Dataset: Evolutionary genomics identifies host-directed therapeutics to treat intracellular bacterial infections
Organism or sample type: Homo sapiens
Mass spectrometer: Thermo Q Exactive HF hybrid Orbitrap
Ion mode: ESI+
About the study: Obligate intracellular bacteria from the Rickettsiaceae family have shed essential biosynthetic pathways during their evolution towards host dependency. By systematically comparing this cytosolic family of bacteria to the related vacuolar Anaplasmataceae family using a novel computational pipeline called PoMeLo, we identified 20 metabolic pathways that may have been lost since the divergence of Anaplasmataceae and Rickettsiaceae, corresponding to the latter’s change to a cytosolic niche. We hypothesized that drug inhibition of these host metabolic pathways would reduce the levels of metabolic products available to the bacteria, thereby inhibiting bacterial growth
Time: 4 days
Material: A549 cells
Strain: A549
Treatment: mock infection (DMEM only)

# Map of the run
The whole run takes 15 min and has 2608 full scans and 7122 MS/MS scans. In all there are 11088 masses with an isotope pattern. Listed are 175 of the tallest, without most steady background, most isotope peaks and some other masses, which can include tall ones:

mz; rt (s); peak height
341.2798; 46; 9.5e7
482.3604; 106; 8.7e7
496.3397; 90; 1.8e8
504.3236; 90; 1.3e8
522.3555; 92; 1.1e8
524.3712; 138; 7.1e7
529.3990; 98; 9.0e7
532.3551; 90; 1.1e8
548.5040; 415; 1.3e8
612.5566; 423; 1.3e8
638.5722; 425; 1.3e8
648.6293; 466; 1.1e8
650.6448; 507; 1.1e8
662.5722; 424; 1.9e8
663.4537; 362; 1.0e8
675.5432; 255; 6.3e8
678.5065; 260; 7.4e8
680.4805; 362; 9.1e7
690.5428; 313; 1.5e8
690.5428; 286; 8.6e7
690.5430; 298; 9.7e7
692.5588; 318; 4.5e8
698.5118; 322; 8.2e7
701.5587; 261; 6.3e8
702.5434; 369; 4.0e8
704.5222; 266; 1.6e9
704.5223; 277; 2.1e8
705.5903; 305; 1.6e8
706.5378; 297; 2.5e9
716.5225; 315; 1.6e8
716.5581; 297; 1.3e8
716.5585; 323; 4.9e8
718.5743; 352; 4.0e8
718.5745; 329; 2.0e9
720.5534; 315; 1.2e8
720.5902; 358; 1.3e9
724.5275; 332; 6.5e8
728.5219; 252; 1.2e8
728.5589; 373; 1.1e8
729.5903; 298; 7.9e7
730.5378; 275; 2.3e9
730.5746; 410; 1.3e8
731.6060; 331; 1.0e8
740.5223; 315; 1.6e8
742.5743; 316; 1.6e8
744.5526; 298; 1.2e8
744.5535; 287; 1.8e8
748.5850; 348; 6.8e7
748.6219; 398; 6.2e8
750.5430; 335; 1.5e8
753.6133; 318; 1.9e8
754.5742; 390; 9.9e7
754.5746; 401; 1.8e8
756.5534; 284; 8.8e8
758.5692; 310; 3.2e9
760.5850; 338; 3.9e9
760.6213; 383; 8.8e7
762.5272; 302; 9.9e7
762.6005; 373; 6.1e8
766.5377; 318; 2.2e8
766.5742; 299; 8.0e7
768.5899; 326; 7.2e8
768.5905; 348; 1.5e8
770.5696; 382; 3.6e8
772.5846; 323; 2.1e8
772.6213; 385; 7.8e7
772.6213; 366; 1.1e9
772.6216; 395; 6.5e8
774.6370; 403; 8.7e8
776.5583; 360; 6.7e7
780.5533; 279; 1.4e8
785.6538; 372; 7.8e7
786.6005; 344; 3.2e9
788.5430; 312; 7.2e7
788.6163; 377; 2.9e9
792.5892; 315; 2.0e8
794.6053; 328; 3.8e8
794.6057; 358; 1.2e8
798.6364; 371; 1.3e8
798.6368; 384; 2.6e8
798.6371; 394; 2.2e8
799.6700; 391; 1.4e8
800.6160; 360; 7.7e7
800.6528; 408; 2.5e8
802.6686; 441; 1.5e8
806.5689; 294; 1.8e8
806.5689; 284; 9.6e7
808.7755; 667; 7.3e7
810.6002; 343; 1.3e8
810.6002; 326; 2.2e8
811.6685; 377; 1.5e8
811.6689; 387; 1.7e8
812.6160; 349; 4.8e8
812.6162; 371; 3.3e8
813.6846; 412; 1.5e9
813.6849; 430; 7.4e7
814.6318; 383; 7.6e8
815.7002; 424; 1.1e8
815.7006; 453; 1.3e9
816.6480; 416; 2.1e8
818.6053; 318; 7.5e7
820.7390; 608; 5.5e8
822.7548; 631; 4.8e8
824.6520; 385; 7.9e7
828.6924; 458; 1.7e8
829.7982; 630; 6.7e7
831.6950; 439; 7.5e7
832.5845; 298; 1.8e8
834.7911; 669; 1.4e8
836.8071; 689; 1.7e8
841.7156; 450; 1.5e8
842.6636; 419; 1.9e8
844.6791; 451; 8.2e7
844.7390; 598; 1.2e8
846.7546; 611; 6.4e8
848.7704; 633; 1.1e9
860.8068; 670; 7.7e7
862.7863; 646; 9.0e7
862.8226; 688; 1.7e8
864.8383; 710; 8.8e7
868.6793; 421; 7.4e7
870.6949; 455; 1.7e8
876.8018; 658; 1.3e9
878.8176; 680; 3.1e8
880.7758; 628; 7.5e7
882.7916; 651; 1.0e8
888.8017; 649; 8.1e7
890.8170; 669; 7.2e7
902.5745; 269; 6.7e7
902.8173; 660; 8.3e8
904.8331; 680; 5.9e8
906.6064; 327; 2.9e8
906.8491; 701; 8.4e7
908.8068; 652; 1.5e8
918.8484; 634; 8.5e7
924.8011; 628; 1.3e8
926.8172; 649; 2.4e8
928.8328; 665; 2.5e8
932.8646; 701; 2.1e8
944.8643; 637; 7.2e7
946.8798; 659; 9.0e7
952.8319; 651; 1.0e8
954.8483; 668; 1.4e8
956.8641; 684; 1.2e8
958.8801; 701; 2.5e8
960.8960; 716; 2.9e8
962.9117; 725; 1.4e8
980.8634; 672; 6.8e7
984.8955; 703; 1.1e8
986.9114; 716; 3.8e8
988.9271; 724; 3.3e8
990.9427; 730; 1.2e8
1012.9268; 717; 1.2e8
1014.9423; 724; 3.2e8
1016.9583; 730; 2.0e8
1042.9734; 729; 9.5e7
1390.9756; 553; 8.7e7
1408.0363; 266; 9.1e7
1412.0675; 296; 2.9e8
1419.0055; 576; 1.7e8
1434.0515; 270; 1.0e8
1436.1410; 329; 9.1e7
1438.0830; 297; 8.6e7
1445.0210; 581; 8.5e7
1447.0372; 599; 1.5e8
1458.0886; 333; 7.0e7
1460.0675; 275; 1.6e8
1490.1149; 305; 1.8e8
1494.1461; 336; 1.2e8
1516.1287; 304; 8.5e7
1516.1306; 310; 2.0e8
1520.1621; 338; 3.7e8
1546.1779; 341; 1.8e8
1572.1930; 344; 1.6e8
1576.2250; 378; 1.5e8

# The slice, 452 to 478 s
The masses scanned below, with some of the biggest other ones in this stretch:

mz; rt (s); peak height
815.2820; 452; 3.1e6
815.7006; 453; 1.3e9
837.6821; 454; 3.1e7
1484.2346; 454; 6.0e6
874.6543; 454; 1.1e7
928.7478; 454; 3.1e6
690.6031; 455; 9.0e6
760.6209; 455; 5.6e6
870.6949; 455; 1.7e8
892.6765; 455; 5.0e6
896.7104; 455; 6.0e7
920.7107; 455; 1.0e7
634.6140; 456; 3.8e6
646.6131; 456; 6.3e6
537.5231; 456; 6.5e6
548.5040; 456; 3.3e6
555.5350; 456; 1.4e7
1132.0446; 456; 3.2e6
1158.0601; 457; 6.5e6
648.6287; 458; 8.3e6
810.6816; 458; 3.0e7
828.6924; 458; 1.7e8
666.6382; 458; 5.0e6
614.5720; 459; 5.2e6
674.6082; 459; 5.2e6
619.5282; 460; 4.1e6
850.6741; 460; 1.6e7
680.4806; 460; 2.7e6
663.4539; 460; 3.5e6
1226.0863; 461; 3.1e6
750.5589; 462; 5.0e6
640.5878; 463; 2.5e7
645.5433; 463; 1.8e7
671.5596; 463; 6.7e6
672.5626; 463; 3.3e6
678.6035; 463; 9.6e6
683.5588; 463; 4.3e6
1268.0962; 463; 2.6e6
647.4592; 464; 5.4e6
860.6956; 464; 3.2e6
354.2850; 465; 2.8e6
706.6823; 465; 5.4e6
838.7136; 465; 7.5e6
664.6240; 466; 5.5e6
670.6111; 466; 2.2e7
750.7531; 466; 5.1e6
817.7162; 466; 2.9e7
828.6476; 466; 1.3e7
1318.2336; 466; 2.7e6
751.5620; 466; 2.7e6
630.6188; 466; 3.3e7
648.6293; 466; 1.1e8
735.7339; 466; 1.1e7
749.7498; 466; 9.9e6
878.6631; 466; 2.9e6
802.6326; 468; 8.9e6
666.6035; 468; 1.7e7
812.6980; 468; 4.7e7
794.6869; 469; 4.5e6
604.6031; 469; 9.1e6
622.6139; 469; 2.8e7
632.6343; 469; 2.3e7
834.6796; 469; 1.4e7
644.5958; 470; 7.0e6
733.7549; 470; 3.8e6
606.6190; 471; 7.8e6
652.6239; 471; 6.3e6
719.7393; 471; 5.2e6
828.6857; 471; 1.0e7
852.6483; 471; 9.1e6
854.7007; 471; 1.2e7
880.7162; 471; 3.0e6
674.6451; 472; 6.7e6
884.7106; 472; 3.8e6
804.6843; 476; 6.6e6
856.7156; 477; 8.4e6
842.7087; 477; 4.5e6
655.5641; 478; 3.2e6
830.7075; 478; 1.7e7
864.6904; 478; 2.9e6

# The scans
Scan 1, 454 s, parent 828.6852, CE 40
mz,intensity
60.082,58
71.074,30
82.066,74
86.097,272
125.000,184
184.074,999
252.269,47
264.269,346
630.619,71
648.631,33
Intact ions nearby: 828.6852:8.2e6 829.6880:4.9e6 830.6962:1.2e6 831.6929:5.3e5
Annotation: [M+H]+ of PC O-40:2, C48H94NO7P (rule-based lipid annotation).
Peak formulas, by exact mass:
184.074 C5H15NO4P+
125.000 C2H6O4P+
86.097 C5H12N+
82.066 C5H8N+
60.082 C3H10N+

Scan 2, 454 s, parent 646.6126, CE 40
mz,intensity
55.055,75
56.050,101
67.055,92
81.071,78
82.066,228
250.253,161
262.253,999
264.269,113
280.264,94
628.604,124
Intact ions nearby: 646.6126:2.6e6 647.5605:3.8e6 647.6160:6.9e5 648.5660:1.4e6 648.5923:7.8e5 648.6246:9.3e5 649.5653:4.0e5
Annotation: Composition C42H80NO3+; not identified further.

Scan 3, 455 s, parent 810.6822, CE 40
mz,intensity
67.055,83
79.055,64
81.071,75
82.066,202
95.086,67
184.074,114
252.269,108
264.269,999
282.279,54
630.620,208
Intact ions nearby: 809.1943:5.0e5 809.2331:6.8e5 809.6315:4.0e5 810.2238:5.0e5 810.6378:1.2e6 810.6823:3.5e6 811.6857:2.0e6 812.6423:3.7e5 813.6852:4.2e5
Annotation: Comes out with scan 1, and together they fit one molecule, C48H94NO7P, as [M+H]+ there and [M+H-H2O]+ here. Going by this scan only: [M+H]+ of HexCer 18:1;O2/24:1, C48H91NO8 (rule-based lipid annotation).
Peak formulas, by exact mass:
95.086 C7H11+
82.066 C5H8N+
81.071 C6H9+
79.055 C6H7+
67.055 C5H7+

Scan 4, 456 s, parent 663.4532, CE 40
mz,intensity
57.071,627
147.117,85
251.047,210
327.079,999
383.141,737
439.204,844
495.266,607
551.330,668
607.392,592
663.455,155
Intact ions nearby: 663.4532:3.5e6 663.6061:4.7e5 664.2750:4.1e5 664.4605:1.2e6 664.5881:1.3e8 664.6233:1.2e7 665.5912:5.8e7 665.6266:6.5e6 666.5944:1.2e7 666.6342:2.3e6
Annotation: By mass alone: 57.071 C4H9+. Ranked ion formulas (unconfirmed): C44H59N2O3+, score 0.12.

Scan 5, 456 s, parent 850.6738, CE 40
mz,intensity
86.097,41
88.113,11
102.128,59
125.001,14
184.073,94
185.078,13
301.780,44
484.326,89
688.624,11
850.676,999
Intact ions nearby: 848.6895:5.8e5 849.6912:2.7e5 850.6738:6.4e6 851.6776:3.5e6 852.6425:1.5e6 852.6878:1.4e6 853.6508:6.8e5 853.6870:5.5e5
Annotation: Precursor loses C6H10O5 to 688.624. By mass alone: 102.128 C6H16N+, 88.113 C5H14N+, 86.097 C5H12N+.

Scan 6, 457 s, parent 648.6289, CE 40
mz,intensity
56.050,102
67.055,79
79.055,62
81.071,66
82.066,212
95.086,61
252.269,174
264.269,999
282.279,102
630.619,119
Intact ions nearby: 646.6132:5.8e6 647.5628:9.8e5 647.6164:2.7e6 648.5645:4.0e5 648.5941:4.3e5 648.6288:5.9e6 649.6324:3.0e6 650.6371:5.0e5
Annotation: [M+H]+ of Cer 18:1;O2/24:1, C42H81NO3 (rule-based lipid annotation).
Peak formulas, by exact mass:
95.086 C7H11+
82.066 C5H8N+
81.071 C6H9+
79.055 C6H7+
67.055 C5H7+
56.050 C3H6N+

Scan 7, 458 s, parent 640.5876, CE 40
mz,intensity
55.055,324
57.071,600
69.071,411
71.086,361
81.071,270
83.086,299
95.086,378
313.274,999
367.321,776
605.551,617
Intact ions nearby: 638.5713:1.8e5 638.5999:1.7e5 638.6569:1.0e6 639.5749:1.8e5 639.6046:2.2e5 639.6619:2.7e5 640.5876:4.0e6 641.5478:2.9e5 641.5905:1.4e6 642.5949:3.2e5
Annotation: [M+NH4]+ of DG 16:0_20:1, C39H74O5 (rule-based lipid annotation).
Peak formulas, by exact mass:
95.086 C7H11+
83.086 C6H11+
81.071 C6H9+
71.086 C5H11+
69.071 C5H9+
57.071 C4H9+
55.055 C4H7+

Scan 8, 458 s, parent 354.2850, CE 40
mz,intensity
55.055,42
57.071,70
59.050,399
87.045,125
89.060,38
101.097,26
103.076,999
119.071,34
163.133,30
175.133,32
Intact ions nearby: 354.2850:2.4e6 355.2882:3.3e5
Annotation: Ion C17H40NO6+, likely [M+NH4]+ of C17H36O6; structure open. Likely class: Organooxygen compounds.
Peak formulas, by exact mass:
103.076 C5H11O2+
87.045 C4H7O2+
59.050 C3H7O+
57.071 C4H9+
55.055 C4H7+
Possible structures for C17H36O6 [M+NH4]+ (probability):
CCCCOCCOCCOCOCCOCCOCCCC: 0.38
none of these: 0.62

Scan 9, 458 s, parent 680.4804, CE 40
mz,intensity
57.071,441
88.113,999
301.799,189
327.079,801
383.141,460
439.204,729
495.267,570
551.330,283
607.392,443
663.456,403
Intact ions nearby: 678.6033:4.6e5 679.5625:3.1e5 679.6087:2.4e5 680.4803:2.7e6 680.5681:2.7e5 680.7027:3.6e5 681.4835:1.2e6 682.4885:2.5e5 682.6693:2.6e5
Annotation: Ion formula probably C42H67NO4P+.
Peak formulas, by exact mass:
663.456 C42H64O4P+ (NH3 lost)
551.330 C34H48O4P+
327.079 C18H16O4P+
57.071 C4H9+

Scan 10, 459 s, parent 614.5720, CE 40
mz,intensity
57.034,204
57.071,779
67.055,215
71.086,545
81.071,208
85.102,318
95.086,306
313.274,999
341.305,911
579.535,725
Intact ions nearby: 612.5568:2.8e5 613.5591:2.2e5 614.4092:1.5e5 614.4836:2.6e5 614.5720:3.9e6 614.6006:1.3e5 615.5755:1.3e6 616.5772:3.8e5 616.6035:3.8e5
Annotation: Lipid: DG 16:0_18:0 (C37H72O5, [M+NH4]+). The spectrum gives chain length, not branching or attachment site.
Peak formulas, by exact mass:
95.086 C7H11+
85.102 C6H13+
81.071 C6H9+
71.086 C5H11+
67.055 C5H7+
57.071 C4H9+
57.034 C3H5O+

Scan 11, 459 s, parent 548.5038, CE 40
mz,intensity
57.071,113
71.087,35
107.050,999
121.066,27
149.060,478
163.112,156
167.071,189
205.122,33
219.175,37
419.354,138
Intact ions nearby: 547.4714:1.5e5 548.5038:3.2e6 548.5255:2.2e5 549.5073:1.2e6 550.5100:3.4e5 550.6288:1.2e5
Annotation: Likely Irganox 1076, CCCCCCCCCCCCCCCCCCOC(=O)CCc1cc(C(C)(C)C)c(O)c(C(C)(C)C)c1 or a close isomer (C35H62O3, [M+NH4]+). Likely class: Fatty Acyls.
Peak formulas, by exact mass:
419.354 C27H47O3+
167.071 C9H11O3+
163.112 C11H15O+
149.060 C9H9O2+
107.050 C7H7O+
57.071 C4H9+

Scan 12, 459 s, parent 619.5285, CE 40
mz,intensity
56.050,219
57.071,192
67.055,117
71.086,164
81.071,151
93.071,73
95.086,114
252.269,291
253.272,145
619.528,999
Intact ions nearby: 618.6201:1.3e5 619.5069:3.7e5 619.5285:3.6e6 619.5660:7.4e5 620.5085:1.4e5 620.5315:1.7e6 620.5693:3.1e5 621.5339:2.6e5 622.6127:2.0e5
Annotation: Elutes with scan 10, and the two masses fit one molecule, C37H72O5, as [M+NH4]+ there and [M+Na]+ here. The ion is then C37H72NaO5+.
Peak formulas, by exact mass:
619.528 C37H72NaO5+ (precursor)
95.086 C7H11+
93.071 C7H9+
81.071 C6H9+
71.086 C5H11+
67.055 C5H7+
57.071 C4H9+

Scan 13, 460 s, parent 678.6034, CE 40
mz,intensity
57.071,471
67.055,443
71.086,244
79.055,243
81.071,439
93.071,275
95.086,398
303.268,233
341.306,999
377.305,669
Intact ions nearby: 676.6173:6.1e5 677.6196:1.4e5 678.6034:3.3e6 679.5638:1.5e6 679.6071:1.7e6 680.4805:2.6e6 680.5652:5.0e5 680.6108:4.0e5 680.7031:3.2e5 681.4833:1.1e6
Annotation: [M+NH4]+ of DG 18:0_21:3, C42H76O5 (rule-based lipid annotation).
Peak formulas, by exact mass:
95.086 C7H11+
93.071 C7H9+
81.071 C6H9+
79.055 C6H7+
71.086 C5H11+
67.055 C5H7+
57.071 C4H9+

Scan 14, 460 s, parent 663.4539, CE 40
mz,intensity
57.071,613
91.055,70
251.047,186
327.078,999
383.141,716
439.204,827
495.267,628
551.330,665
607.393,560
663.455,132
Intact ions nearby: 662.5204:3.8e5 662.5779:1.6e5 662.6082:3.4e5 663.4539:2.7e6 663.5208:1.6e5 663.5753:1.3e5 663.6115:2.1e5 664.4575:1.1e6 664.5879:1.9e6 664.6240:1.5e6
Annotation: By mass alone: 91.055 C7H7+.

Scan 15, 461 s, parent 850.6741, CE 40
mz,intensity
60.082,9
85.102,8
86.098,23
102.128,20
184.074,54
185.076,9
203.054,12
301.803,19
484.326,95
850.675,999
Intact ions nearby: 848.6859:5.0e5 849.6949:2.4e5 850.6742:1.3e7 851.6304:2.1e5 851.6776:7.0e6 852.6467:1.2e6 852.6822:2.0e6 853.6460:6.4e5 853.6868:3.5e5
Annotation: By mass alone: 102.128 C6H16N+, 85.102 C6H13+.

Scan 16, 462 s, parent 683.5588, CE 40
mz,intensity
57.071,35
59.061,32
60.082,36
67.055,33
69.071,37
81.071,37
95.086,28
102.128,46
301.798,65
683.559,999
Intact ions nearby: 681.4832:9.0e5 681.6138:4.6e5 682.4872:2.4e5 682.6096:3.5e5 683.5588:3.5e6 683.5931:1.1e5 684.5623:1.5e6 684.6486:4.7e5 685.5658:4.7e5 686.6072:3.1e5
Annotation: Elutes with scan 13, and the two masses fit one molecule, C42H76O5, as [M+NH4]+ there and [M+Na]+ here. The ion is then C42H76NaO5+.
Peak formulas, by exact mass:
683.559 C42H76NaO5+ (precursor)
95.086 C7H11+
81.071 C6H9+
69.071 C5H9+
67.055 C5H7+
57.071 C4H9+

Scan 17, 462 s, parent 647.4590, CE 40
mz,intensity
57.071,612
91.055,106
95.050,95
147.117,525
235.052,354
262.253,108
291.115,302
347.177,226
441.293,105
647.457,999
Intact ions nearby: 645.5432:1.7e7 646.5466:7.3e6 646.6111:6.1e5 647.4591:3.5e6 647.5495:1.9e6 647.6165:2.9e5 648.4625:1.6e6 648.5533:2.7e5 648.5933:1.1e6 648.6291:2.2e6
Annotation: By mass alone: 95.050 C6H7O+, 91.055 C7H7+. Possible markers: 91.055 (benzyl or tropylium).

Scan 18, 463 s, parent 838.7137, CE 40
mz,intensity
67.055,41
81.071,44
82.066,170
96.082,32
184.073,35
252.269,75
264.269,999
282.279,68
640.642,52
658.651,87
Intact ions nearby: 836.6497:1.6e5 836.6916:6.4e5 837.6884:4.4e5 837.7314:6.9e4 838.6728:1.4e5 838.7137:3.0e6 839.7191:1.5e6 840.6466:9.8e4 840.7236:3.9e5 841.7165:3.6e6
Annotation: [M+H]+ of HexCer 18:1;O2/26:1, C50H95NO8 (rule-based lipid annotation).
Peak formulas, by exact mass:
640.642 C44H82NO+
82.066 C5H8N+
81.071 C6H9+
67.055 C5H7+

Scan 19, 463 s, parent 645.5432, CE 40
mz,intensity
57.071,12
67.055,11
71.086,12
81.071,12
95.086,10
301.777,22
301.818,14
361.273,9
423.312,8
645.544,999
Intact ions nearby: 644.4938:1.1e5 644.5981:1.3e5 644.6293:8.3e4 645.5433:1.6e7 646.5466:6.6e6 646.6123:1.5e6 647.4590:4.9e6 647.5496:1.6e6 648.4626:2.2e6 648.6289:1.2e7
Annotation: Appears at about the same time as scan 7, and together they fit one molecule, C39H74O5, as [M+NH4]+ there and [M+Na]+ here. That would make the ion C39H74NaO5+.
Peak formulas, by exact mass:
645.544 C39H74NaO5+ (precursor)
361.273 C21H38NaO3+
95.086 C7H11+
81.071 C6H9+
71.086 C5H11+
67.055 C5H7+
57.071 C4H9+

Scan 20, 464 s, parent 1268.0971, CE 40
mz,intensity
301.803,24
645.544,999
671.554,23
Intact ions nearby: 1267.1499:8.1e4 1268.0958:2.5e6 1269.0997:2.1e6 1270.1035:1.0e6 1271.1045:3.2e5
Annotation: Appears at about the same time as scan 7, and the two masses fit one molecule, C39H74O5, as [M+NH4]+ there and [2M+Na]+ here. That would make the ion C78H148NaO10+.

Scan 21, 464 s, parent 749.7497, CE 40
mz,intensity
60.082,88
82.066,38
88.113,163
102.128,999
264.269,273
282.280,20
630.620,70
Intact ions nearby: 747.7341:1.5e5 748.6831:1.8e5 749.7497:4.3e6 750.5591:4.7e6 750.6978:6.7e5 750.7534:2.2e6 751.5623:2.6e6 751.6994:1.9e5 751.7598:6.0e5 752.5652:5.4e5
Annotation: Ranked ion formulas (unconfirmed): C48H97N2O3+, score 0.62. The first would be C48H96N2O3 as [M+H]+. Assuming C48H97N2O3+: assigned product ions: 102.128 C6H16N+, 88.113 C5H14N+, 60.082 C3H10N+.

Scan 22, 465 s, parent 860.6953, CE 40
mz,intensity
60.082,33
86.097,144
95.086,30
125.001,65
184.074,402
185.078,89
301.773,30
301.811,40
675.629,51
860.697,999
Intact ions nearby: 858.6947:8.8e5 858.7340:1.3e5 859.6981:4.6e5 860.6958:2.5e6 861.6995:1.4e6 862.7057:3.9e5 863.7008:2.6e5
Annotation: Comes out with scan 18, and together they fit one molecule, C50H95NO8, as [M+H]+ there and [M+Na]+ here. Without that clue: By mass alone: 95.086 C7H11+, 86.097 C5H12N+, 60.082 C3H10N+.

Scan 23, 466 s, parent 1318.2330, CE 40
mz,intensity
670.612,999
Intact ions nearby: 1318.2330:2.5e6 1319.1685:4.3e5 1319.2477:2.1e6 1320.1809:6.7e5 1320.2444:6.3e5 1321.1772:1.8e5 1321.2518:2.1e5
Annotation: Composition C84H162N2NaO6+; not identified further. This ion alone may not settle the call. Some main peaks are unassigned, so the spectrum may be mixed.

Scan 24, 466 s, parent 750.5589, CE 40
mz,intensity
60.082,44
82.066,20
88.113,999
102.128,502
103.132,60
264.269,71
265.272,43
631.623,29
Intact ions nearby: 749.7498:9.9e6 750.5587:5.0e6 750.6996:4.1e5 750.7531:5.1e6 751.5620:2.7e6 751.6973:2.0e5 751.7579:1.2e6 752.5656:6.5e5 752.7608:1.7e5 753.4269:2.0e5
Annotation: By mass alone: 102.128 C6H16N+, 88.113 C5H14N+. Ranked ion formulas (unconfirmed): C47H77NO4P+, score 0.39. The spectrum may be mixed.

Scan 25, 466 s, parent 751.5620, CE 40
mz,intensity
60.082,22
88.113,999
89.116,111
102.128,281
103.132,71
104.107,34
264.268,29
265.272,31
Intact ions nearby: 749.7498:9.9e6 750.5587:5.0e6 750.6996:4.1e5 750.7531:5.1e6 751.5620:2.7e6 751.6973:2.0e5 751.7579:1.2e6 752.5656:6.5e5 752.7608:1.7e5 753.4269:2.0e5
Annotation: By mass alone: 102.128 C6H16N+, 88.113 C5H14N+. Ranked ion formulas (unconfirmed): C46H75N2O6+, score 0.09.

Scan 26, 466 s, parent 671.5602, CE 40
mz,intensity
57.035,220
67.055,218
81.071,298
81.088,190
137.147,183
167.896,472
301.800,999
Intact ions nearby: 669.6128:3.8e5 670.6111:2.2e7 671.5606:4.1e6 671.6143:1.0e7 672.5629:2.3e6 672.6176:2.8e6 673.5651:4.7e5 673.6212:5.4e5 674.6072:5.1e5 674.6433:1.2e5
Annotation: Ion formula probably C41H76NaO5+. This ion alone may not settle the call. The spectrum may be mixed.

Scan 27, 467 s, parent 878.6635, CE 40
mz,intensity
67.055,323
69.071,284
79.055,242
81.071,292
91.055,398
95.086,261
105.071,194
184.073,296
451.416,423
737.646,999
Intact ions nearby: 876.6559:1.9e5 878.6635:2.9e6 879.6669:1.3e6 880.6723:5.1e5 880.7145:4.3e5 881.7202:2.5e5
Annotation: Composition C51H93NO8P+; not identified further. Likely class: Glycerophospholipids.
Peak formulas, by exact mass:
451.416 C29H55O3+
105.071 C8H9+
95.086 C7H11+
91.055 C7H7+
81.071 C6H9+
79.055 C6H7+
69.071 C5H9+
67.055 C5H7+

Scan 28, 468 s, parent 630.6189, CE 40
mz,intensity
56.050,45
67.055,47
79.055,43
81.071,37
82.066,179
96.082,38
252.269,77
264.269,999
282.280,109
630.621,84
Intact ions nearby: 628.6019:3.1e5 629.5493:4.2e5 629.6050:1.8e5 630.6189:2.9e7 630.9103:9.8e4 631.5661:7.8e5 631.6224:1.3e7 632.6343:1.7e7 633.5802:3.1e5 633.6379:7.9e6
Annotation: Composition C42H80NO2+; not identified further.

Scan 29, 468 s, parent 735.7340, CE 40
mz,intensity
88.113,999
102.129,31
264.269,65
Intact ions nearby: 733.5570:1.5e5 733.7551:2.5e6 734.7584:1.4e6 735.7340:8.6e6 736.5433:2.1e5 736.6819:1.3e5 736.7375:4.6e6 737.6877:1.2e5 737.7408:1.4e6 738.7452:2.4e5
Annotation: By mass alone: 88.113 C5H14N+. Ranked ion formulas (unconfirmed): C47H95N2O3+, score 0.45.

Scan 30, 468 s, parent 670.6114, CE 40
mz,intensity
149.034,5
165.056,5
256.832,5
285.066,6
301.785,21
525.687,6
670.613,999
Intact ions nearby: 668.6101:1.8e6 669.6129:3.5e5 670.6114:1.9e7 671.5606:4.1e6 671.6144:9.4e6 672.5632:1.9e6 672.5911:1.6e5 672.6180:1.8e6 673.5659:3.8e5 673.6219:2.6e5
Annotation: Composition C42H81NNaO3+; not identified further. This ion alone may not settle the call.

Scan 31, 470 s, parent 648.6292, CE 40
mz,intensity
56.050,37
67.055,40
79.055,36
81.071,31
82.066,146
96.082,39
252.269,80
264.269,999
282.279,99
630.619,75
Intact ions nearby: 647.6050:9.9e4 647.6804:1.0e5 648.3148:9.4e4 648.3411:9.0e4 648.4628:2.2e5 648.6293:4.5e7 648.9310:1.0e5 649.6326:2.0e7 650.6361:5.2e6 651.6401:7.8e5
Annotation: Appears at about the same time as scan 30, and together they fit one molecule, C42H81NO3, as [M+Na]+ there and [M+H]+ here. [M+H]+ of Cer 18:1;O2/24:1, C42H81NO3 (rule-based lipid annotation).
Peak formulas, by exact mass:
82.066 C5H8N+

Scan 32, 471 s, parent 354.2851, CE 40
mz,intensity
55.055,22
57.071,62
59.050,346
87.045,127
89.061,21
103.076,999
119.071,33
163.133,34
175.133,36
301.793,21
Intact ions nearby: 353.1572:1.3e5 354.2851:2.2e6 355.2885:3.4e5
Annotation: Ion C17H40NO6+, likely [M+NH4]+ of C17H36O6; structure open. Likely class: Organooxygen compounds.
Peak formulas, by exact mass:
103.076 C5H11O2+
87.045 C4H7O2+
59.050 C3H7O+
57.071 C4H9+
Possible structures for C17H36O6 [M+NH4]+ (probability):
CCCCOCCOCCOCOCCOCCOCCCC: 0.38
none of these: 0.62

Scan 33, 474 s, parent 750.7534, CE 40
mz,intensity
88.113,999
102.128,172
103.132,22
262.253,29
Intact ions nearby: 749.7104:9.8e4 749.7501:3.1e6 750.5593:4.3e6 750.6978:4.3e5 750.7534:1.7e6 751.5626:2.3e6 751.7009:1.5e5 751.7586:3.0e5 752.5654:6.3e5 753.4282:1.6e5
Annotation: By mass alone: 102.128 C6H16N+, 88.113 C5H14N+. The spectrum may be mixed.

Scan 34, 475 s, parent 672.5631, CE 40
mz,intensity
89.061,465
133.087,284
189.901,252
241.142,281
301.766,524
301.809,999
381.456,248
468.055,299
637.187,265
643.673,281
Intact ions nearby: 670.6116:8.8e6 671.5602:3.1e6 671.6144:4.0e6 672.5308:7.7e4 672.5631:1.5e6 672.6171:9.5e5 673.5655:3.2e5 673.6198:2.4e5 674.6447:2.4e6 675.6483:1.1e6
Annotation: Ion formula probably C43H75O5+. The selected precursor is its M+1 isotope peak.

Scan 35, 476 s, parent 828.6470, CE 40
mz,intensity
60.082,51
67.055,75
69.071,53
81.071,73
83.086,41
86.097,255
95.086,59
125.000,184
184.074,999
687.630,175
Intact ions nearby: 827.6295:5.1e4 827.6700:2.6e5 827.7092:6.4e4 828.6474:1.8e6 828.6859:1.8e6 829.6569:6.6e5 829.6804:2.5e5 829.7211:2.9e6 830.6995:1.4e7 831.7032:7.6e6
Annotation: Composition C47H91NO8P+; not identified further. Likely class: Glycerophospholipids.
Peak formulas, by exact mass:
687.630 C45H83O4+
184.074 C5H15NO4P+
125.000 C2H6O4P+
95.086 C7H11+
86.097 C5H12N+
83.086 C6H11+
81.071 C6H9+
69.071 C5H9+
67.055 C5H7+
60.082 C3H10N+

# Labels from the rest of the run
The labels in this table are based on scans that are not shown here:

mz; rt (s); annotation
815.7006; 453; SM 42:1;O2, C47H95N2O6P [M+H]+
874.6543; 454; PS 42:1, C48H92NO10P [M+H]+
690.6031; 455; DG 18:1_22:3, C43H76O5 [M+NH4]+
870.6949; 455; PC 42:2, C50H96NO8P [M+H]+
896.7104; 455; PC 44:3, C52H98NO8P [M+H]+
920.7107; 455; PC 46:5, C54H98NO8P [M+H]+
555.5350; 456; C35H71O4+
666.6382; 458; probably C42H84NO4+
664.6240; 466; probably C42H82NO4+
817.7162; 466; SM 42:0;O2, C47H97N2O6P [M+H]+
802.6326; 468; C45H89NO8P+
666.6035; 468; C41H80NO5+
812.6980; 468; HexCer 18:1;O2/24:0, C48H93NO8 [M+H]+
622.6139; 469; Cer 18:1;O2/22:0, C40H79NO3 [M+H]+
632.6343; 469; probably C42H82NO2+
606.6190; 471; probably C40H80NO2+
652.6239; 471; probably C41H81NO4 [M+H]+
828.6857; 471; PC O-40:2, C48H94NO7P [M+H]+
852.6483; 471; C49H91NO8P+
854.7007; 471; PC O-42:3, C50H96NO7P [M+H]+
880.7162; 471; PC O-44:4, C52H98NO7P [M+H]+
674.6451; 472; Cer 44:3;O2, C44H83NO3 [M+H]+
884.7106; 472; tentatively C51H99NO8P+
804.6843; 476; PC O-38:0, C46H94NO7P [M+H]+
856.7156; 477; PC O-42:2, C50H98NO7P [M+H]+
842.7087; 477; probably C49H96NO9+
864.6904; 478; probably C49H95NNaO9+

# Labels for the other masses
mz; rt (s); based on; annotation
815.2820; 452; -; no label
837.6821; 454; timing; probably [M+Na]+ of the molecule that gives 815.7006 (SM 42:1;O2)
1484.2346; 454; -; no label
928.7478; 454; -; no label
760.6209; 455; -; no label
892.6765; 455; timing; probably [M+Na]+ of the molecule that gives 870.6949 (PC 42:2)
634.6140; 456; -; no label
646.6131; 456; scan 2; probably C42H80NO3+
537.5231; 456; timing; probably [M+H-H2O]+ of the molecule that gives 555.5350 (C35H70O4)
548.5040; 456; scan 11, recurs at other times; likely Irganox 1076 or an isomer, C35H62O3 [M+NH4]+, usually a lab contaminant (perhaps background, or a peak's tail)
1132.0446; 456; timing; probably [2M+Na]+ of the molecule that gives 555.5350 (C35H70O4)
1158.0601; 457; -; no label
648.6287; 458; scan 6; Cer 18:1;O2/24:1, C42H81NO3 [M+H]+
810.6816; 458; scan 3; HexCer 18:1;O2/24:1, C48H91NO8 [M+H]+
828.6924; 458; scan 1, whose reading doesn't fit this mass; no label
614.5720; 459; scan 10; DG 16:0_18:0, C37H72O5 [M+NH4]+
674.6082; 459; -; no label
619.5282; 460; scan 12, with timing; probably [M+Na]+ of the molecule that gives 614.5720 (DG 16:0_18:0)
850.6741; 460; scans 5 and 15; no label
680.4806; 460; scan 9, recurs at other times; tentatively C42H67NO4P+ (perhaps background, or a peak's tail)
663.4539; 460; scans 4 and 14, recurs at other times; no label (perhaps background, or a peak's tail)
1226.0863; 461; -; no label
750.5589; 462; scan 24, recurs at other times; no label (perhaps background, or a peak's tail)
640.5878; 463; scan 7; DG 16:0_20:1, C39H74O5 [M+NH4]+
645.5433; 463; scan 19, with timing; probably [M+Na]+ of the molecule that gives 640.5878 (DG 16:0_20:1)
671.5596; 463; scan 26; tentatively C41H76NaO5+ (the spectrum may be mixed)
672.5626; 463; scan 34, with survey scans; probably an isotope peak of 671.5596
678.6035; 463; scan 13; DG 18:0_21:3, C42H76O5 [M+NH4]+
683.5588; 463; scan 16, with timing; probably [M+Na]+ of the molecule that gives 678.6035 (DG 18:0_21:3)
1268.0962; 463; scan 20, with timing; probably [2M+Na]+ of the molecule that gives 640.5878 (DG 16:0_20:1)
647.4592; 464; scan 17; no label
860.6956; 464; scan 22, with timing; probably [M+Na]+ of the molecule that gives 838.7136 (HexCer 18:1;O2/26:1)
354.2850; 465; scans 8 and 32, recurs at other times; probably C17H36O6 [M+NH4]+ (perhaps background, or a peak's tail)
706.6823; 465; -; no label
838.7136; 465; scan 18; HexCer 18:1;O2/26:1, C50H95NO8 [M+H]+
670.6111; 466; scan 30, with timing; probably [M+Na]+ of the molecule that gives 648.6293 (Cer 18:1;O2/24:1)
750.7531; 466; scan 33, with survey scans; probably an isotope peak of 749.7498
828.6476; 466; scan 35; C47H91NO8P+
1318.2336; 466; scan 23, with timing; probably [2M+Na]+ of the molecule that gives 648.6293 (Cer 18:1;O2/24:1)
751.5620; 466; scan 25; no label
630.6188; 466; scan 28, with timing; probably [M+H-H2O]+ of the molecule that gives 648.6293 (Cer 18:1;O2/24:1)
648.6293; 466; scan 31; Cer 18:1;O2/24:1, C42H81NO3 [M+H]+
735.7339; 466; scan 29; no label
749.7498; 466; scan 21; no label
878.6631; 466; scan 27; C51H93NO8P+
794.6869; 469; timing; probably [M+H-H2O]+ of the molecule that gives 812.6980 (HexCer 18:1;O2/24:0)
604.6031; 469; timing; probably [M+H-H2O]+ of the molecule that gives 622.6139 (Cer 18:1;O2/22:0)
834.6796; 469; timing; probably [M+Na]+ of the molecule that gives 812.6980 (HexCer 18:1;O2/24:0)
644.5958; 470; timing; probably [M+Na]+ of the molecule that gives 622.6139 (Cer 18:1;O2/22:0)
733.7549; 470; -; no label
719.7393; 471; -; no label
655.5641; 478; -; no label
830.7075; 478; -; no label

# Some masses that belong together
- At 453 s, 2 masses probably come from one molecule, SM 42:1;O2 (C47H95N2O6P): 815.7006 [M+H]+ and 837.6821 [M+Na]+.
- At 455 s, 2 masses probably come from one molecule, PC 42:2 (C50H96NO8P): 870.6949 [M+H]+ and 892.6765 [M+Na]+.
- At 456 s, 3 masses probably come from one molecule, C35H70O4: 555.5350 [M+H]+, 537.5231 [M+H-H2O]+ and 1132.0446 [2M+Na]+.
- At 459 s, 2 masses probably come from one molecule, DG 16:0_18:0 (C37H72O5): 614.5720 [M+NH4]+ and 619.5282 [M+Na]+.
- At 463 s, 3 masses probably come from one molecule, DG 16:0_20:1 (C39H74O5): 640.5878 [M+NH4]+, 645.5433 [M+Na]+ and 1268.0962 [2M+Na]+.
- At 463 s, 2 masses probably come from one molecule, DG 18:0_21:3 (C42H76O5): 678.6035 [M+NH4]+ and 683.5588 [M+Na]+.
- At 465 s, 2 masses probably come from one molecule, HexCer 18:1;O2/26:1 (C50H95NO8): 838.7136 [M+H]+ and 860.6956 [M+Na]+.
- At 466 s, 4 masses probably come from one molecule, Cer 18:1;O2/24:1 (C42H81NO3): 648.6293 [M+H]+, 670.6111 [M+Na]+, 630.6188 [M+H-H2O]+ and 1318.2336 [2M+Na]+.
- At 468 s, 3 masses probably come from one molecule, HexCer 18:1;O2/24:0 (C48H93NO8): 812.6980 [M+H]+, 834.6796 [M+Na]+ and 794.6869 [M+H-H2O]+.
- At 469 s, 3 masses probably come from one molecule, Cer 18:1;O2/22:0 (C40H79NO3): 622.6139 [M+H]+, 644.5958 [M+Na]+ and 604.6031 [M+H-H2O]+.